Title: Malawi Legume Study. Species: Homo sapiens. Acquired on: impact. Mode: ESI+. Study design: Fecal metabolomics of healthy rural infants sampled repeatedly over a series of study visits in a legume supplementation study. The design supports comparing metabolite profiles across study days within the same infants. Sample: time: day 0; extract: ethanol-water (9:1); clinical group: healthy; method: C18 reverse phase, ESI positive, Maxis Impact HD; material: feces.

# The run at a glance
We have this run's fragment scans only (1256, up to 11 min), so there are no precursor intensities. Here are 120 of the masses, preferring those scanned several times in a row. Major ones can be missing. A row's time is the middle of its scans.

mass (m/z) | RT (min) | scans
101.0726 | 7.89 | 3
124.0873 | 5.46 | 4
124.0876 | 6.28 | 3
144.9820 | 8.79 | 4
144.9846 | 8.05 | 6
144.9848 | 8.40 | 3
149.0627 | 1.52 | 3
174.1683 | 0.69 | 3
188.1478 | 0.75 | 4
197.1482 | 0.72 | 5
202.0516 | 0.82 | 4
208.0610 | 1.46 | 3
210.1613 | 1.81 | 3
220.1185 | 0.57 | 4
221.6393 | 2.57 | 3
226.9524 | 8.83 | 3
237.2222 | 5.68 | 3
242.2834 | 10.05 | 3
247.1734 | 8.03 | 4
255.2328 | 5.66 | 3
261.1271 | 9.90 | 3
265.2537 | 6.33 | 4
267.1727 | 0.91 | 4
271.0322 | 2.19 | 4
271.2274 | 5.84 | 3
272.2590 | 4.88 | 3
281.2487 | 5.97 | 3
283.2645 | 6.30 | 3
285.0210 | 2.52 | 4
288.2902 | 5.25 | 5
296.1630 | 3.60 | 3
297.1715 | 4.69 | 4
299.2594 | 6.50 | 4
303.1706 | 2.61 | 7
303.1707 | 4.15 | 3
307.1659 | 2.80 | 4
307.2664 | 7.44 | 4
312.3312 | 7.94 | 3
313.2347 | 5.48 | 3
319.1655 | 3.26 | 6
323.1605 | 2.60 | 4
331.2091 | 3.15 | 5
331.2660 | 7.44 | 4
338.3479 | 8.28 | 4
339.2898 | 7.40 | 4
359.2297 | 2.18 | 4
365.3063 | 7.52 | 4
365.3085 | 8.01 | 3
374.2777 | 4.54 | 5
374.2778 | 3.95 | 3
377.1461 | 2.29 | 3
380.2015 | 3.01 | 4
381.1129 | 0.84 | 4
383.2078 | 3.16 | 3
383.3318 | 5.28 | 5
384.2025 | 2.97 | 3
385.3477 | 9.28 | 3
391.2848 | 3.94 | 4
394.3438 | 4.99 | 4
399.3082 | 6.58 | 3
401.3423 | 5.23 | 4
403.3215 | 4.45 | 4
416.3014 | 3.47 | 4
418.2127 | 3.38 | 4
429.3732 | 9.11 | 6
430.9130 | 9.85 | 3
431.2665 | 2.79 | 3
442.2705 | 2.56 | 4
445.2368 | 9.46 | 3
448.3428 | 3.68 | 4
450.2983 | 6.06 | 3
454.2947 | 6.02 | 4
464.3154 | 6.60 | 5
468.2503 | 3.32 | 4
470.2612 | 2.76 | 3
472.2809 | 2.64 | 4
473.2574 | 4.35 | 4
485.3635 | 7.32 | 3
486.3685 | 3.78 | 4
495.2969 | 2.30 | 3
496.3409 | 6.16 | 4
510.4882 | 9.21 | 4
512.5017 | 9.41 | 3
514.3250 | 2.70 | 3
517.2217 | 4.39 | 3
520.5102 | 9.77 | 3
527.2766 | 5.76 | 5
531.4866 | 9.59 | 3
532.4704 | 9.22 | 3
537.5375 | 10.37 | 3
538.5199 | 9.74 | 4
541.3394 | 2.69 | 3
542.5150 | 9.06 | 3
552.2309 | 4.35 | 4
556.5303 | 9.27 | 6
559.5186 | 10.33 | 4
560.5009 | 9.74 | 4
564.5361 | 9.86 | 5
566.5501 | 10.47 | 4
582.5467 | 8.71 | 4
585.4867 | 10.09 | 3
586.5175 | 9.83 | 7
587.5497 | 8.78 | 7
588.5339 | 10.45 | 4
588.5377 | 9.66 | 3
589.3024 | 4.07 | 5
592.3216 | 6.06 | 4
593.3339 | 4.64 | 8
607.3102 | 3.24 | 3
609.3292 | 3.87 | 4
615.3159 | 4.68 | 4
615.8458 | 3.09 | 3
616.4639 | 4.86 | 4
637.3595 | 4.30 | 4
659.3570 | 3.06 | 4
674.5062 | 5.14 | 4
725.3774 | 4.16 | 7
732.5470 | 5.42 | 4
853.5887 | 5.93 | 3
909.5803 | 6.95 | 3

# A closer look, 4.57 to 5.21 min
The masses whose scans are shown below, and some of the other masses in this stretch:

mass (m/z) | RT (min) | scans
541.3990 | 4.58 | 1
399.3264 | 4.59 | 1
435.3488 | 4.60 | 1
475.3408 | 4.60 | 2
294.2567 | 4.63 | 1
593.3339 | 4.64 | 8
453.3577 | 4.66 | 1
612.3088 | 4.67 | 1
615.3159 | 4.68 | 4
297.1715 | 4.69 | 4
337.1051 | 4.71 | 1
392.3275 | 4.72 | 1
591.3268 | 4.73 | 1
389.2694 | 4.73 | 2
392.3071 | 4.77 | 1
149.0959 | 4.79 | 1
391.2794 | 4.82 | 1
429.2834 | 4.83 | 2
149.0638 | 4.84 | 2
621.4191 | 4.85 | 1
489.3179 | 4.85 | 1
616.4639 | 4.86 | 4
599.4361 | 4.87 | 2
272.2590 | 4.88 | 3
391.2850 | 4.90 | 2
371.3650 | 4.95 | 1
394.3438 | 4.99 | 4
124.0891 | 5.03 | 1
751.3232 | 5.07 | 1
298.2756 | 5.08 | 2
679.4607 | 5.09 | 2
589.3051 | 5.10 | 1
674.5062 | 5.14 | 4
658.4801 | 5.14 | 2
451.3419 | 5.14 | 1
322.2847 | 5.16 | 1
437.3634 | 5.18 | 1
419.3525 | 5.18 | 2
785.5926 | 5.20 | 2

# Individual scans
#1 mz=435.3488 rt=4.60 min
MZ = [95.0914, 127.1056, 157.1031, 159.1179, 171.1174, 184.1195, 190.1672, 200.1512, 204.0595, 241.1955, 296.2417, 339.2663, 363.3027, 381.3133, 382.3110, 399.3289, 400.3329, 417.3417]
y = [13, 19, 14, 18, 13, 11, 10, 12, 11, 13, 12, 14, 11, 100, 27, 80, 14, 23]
Best ion formula, uncertain: C27H47O4+.

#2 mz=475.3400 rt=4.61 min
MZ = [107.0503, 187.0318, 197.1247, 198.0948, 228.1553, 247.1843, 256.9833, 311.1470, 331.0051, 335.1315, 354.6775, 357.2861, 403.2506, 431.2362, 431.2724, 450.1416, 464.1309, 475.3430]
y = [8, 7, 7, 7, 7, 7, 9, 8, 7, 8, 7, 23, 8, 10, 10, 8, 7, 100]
Best ion formula, uncertain: C29H47O5+. A better scan would help confirm this.

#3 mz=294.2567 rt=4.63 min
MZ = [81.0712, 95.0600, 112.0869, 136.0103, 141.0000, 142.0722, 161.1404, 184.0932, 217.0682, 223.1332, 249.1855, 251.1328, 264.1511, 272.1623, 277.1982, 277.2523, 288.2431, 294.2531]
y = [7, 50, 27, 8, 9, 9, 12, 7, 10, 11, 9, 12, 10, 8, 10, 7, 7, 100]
Not annotated.

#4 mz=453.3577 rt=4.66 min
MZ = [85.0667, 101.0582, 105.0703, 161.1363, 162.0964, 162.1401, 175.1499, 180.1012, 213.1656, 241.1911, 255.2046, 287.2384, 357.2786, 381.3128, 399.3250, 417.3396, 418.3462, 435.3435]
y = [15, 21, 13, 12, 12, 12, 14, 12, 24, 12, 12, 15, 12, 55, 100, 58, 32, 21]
The ion is C27H49O5+.

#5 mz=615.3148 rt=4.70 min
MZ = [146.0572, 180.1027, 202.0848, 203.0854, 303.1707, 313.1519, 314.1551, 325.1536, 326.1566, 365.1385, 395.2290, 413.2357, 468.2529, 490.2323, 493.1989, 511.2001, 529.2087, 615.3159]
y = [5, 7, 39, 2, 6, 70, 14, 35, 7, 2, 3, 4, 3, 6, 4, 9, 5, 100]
Tentatively Urobilinogen, CCC1=C(C)C(Cc2[nH]c(Cc3[nH]c(CC4NC(=O)C(C)=C4CC)c(C)c3CCC(=O)O)c(CCC(=O)O)c2C)NC1=O (C33H44N4O6, [M+Na]+). Estimated probability 0.53.
Peaks: 146.0572 C7H9NNaO+ | 180.1027 C10H14NO2+ | 529.2087 C27H30N4NaO6+ loss of C6H14 | 615.3159 precursor
Candidates for C33H44N4O6 [M+Na]+, with the chance of each: Urobilinogen, CCC1=C(C)C(Cc2[nH]c(Cc3[nH]c(CC4NC(=O)C(C)=C4CC)c(C)c3CCC(=O)O)c(CCC(=O)O)c2C)NC1=O (53%) | CCC1=C(C)C(Cc2[nH]c(Cc3[nH]c(CC4NC(=O)C(CC)=C4C)c(C)c3CCC(=O)O)c(CCC(=O)O)c2C)NC1=O (16%) | not listed (31%)

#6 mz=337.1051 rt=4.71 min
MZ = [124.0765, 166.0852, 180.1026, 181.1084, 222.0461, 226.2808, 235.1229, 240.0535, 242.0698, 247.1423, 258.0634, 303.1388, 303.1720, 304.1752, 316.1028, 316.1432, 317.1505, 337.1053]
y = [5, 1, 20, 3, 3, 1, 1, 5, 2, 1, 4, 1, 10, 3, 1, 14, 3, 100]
The ion is C18H18NaO5+. Another ion of the same compound would help confirm this.

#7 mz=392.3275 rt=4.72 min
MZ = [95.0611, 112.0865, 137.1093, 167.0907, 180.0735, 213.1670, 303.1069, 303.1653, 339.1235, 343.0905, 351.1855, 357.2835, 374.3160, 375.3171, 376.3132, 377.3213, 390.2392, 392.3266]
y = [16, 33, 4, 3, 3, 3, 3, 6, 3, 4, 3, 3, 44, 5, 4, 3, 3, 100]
Likely formula C23H41N3O2 ([M+H]+, ion C23H42N3O2+). Estimated probability 0.74.
Peaks: 95.0611 C5H7N2+ | 112.0865 C5H10N3+ | 374.3160 C23H40N3O+ loss of H2O | 392.3266 precursor

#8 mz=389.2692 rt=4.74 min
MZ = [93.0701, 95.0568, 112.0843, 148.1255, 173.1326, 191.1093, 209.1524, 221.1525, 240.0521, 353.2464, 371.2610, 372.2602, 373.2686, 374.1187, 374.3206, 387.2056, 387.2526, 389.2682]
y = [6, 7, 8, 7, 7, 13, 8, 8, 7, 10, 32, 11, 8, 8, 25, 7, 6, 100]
Best ion formula, uncertain: C24H37O4+.

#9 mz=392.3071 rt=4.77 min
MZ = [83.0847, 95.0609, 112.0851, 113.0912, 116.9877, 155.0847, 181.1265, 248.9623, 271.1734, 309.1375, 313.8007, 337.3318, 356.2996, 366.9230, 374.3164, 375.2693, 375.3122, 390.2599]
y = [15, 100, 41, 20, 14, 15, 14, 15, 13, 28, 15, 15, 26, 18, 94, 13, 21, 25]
Fragments with one fitting formula: 95.0609 C5H7N2+.

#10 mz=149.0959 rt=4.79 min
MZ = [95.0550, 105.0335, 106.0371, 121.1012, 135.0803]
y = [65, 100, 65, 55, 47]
Likely formula C10H12O ([M+H]+, ion C10H13O+). Estimated probability 0.74.
Peaks: 105.0335 C7H5O+ loss of C3H8 | 121.1012 C9H13+ loss of CO | 135.0803 C9H11O+ loss of CH2
Candidates for C10H12O [M+H]+, with the chance of each: 3-propyl-3H-cyclopenta[c]furan, CCCC1OC=C2C=CC=C21 (38%) | Mesitaldehyde, Cc1cc(C)c(C=O)c(C)c1 (9%) | 3,3-bis(ethenyl)-7-oxabicyclo[4.1.0]hept-1(6)-ene, C=CC1(C=C)CCC2=C(C1)O2 (5%) | not listed (48%)

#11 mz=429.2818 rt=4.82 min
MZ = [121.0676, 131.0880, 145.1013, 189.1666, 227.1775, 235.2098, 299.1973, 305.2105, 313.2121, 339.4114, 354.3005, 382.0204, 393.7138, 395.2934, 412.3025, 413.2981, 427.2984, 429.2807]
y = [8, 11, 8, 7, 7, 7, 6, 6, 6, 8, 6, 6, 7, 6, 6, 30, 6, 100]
Mass differences fit H2S to 395.2934. Fragments with one fitting formula: 145.1013 C11H13+.

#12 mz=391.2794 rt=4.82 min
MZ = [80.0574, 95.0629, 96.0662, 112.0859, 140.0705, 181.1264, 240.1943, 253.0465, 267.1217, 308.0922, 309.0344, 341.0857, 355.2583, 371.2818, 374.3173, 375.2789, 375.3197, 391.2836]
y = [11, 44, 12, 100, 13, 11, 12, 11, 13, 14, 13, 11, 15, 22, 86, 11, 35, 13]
Mass differences fit 2 H2O to 355.2583.

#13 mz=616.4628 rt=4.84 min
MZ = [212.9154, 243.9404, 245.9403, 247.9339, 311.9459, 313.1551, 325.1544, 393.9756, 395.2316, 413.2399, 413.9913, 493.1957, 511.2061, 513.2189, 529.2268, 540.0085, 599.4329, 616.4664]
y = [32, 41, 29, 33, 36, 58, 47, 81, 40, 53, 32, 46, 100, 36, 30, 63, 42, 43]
The ion is C30H66NO11+. A better scan would help confirm this. Much of the strong signal is not assigned to this ion.

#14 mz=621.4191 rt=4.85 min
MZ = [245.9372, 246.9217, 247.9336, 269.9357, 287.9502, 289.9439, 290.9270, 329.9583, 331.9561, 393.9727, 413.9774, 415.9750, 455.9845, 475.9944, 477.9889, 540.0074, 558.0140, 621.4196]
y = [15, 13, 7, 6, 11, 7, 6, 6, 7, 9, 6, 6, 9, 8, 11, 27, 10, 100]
The ion is C30H62NaO11+. Another ion of the same compound would help confirm this.

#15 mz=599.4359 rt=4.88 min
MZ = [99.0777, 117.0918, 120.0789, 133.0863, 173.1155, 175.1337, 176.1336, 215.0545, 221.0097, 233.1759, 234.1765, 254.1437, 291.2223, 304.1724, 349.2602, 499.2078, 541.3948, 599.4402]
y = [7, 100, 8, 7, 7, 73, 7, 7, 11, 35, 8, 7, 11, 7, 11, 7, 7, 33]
Tentatively PPG (10), CC(O)COC(C)COC(C)COC(C)COC(C)COC(C)COC(C)COC(C)COC(C)COC(C)CO (C30H62O11, [M+H]+). Estimated probability 0.60.
Peaks: 117.0918 C6H13O2+ | 133.0863 C6H13O3+ | 175.1337 C9H19O3+ | 215.0545 C9H11O6+ | 233.1759 C12H25O4+ | 349.2602 C18H37O6+ | 541.3948 C27H57O10+ loss of C3H6O | 599.4402 precursor
Candidates for C30H62O11 [M+H]+, with the chance of each: PPG (10), CC(O)COC(C)COC(C)COC(C)COC(C)COC(C)COC(C)COC(C)COC(C)COC(C)CO (60%) | CC(O)COC(C)COC(C)COC(C)COC(C)COCC(C)OCC(C)OCC(C)OCC(C)OCC(C)O (17%) | not listed (23%)

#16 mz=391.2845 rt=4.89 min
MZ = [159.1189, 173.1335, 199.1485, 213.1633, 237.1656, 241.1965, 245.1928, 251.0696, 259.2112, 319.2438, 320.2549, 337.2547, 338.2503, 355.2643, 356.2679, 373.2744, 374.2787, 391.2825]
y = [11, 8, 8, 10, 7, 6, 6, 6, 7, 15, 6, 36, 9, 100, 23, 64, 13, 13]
The ion is C24H39O4+. A better scan would help confirm this. Estimated probability 0.98.
Peaks: 173.1335 C13H17+ | 199.1485 C15H19+ | 213.1633 C16H21+ | 241.1965 C18H25+ | 319.2438 C24H31+ | 355.2643 C24H35O2+ loss of 2 H2O | 373.2744 C24H37O3+ loss of H2O | 391.2825 precursor

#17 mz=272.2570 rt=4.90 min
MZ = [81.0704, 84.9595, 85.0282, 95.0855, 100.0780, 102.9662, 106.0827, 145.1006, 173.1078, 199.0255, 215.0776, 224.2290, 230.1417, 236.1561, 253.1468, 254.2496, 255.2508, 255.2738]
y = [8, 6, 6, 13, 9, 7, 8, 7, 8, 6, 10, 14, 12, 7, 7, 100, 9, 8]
The ion is C16H34NO2+. A better scan would help confirm this.

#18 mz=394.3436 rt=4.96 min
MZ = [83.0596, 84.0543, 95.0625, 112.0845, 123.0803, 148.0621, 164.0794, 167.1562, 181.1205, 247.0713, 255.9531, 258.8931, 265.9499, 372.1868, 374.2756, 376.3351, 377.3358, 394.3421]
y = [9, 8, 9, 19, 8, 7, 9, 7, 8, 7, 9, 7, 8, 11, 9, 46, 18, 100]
The ion is C23H44N3O2+. A better scan would help confirm this.

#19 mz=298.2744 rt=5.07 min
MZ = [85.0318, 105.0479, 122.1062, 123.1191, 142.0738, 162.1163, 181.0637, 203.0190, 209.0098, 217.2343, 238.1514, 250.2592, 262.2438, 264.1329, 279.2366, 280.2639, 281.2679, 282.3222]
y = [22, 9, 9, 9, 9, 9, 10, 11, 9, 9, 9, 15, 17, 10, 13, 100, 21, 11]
The ion is C18H36NO2+.

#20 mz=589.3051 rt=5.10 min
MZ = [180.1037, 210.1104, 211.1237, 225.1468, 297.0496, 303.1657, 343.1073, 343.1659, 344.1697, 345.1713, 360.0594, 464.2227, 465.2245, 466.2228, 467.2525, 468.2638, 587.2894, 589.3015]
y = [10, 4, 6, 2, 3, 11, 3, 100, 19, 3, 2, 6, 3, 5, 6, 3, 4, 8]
Best ion formula, uncertain: C33H41N4O6+. A better scan would help confirm this. Estimated probability 0.74.
Peaks: 211.1237 C14H15N2+ | 303.1657 C12H23N4O5+ | 343.1659 C19H23N2O4+ | 464.2227 C31H30NO3+ | 466.2228 C27H32NO6+ | 467.2525 C27H35N2O5+ | 589.3015 precursor
Candidates for C33H40N4O6 [M+H]+, with the chance of each: C=CC1=C(C)C(CC2=NC(=Cc3[nH]c(CC4NC(=O)C(C)=C4CC)c(C)c3CCC(=O)O)C(CCC(=O)O)=C2C)NC1=O (25%) | not listed (75%)

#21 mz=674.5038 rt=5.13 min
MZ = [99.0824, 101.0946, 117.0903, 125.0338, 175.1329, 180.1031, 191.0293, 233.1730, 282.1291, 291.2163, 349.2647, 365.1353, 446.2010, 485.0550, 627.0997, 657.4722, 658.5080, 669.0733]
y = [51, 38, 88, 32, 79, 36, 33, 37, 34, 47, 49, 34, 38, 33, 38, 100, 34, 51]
Best ion formula, uncertain: C33H72NO12+. A better scan would help confirm this.

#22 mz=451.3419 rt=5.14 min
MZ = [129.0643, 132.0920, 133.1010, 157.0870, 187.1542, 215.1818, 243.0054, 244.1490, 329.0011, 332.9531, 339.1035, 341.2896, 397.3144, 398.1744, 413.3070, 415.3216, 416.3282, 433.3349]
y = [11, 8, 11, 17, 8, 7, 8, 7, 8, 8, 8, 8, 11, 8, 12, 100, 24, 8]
The ion is C27H47O5+. Estimated probability 0.94.
Peaks: 133.1010 C10H13+ | 157.0870 C8H13O3+ | 415.3216 C27H43O3+ loss of 2 H2O | 416.3282 C27H44O3+•

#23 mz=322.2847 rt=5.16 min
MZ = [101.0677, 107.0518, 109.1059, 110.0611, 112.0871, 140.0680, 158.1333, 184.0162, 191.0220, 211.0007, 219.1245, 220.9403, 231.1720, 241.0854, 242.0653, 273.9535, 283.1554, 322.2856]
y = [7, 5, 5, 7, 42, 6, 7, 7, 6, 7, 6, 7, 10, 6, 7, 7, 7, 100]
The ion is C19H36N3O+. A better scan would help confirm this.

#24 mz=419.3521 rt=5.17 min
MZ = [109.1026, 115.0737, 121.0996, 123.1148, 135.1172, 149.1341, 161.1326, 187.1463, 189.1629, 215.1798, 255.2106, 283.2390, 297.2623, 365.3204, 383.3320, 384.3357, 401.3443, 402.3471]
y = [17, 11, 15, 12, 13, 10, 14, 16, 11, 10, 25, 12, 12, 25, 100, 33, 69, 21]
The ion is C27H47O3+.

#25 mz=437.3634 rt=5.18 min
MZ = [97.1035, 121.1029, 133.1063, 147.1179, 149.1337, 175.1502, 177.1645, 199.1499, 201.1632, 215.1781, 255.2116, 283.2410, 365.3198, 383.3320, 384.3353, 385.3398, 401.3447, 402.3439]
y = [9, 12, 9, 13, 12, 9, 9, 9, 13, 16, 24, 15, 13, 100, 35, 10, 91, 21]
The ion is C27H49O4+. A better scan would help confirm this.

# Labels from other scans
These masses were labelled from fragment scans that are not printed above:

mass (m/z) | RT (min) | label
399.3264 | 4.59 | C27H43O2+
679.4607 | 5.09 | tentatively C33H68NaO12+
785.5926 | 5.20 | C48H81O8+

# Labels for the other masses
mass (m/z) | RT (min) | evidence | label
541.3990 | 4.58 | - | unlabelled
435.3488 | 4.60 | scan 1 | tentatively C27H47O4+
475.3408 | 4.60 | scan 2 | tentatively C29H47O5+
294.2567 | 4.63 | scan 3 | unlabelled
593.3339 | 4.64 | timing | probably [M+H]+ of the molecule that gives 615.3159 (tentatively Urobilinogen)
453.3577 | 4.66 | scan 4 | probably C27H49O5+
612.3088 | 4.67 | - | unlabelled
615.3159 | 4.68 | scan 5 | tentatively Urobilinogen, C33H44N4O6 [M+Na]+
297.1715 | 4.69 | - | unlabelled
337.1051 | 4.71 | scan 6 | probably C18H18NaO5+
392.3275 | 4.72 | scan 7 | probably C23H41N3O2 [M+H]+
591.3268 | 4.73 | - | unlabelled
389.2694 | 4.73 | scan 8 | tentatively C24H37O4+
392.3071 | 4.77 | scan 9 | unlabelled
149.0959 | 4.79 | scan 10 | probably C10H12O [M+H]+
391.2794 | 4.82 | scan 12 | unlabelled
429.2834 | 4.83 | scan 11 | unlabelled
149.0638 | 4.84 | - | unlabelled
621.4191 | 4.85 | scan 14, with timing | probably [M+Na]+ of the molecule that gives 599.4361 (tentatively PPG (10)), usually a lab contaminant
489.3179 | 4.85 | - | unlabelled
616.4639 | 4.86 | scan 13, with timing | probably [M+NH4]+ of the molecule that gives 599.4361 (tentatively PPG (10)), usually a lab contaminant
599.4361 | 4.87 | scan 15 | tentatively PPG (10), C30H62O11 [M+H]+, usually a lab contaminant
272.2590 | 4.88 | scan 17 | probably C16H34NO2+
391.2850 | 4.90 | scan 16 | probably C24H39O4+
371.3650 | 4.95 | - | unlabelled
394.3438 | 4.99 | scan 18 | probably C23H44N3O2+
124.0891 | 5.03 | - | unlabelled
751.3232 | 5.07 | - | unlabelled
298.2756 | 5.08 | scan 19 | probably C18H36NO2+
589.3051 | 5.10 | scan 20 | tentatively C33H41N4O6+
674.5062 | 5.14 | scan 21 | tentatively C33H72NO12+
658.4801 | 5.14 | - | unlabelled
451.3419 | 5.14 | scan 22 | C27H47O5+
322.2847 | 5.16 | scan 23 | probably C19H36N3O+
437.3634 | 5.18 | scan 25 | probably C27H49O4+
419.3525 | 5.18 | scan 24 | probably C27H47O3+

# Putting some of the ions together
- At 4.68 min, 2 masses probably come from one molecule, tentatively Urobilinogen (C33H44N4O6): 615.3159 [M+Na]+ and 593.3339 [M+H]+.
- At 4.87 min, 3 masses probably come from one molecule, tentatively PPG (10) (C30H62O11), usually a lab contaminant: 599.4361 [M+H]+, 621.4191 [M+Na]+ and 616.4639 [M+NH4]+.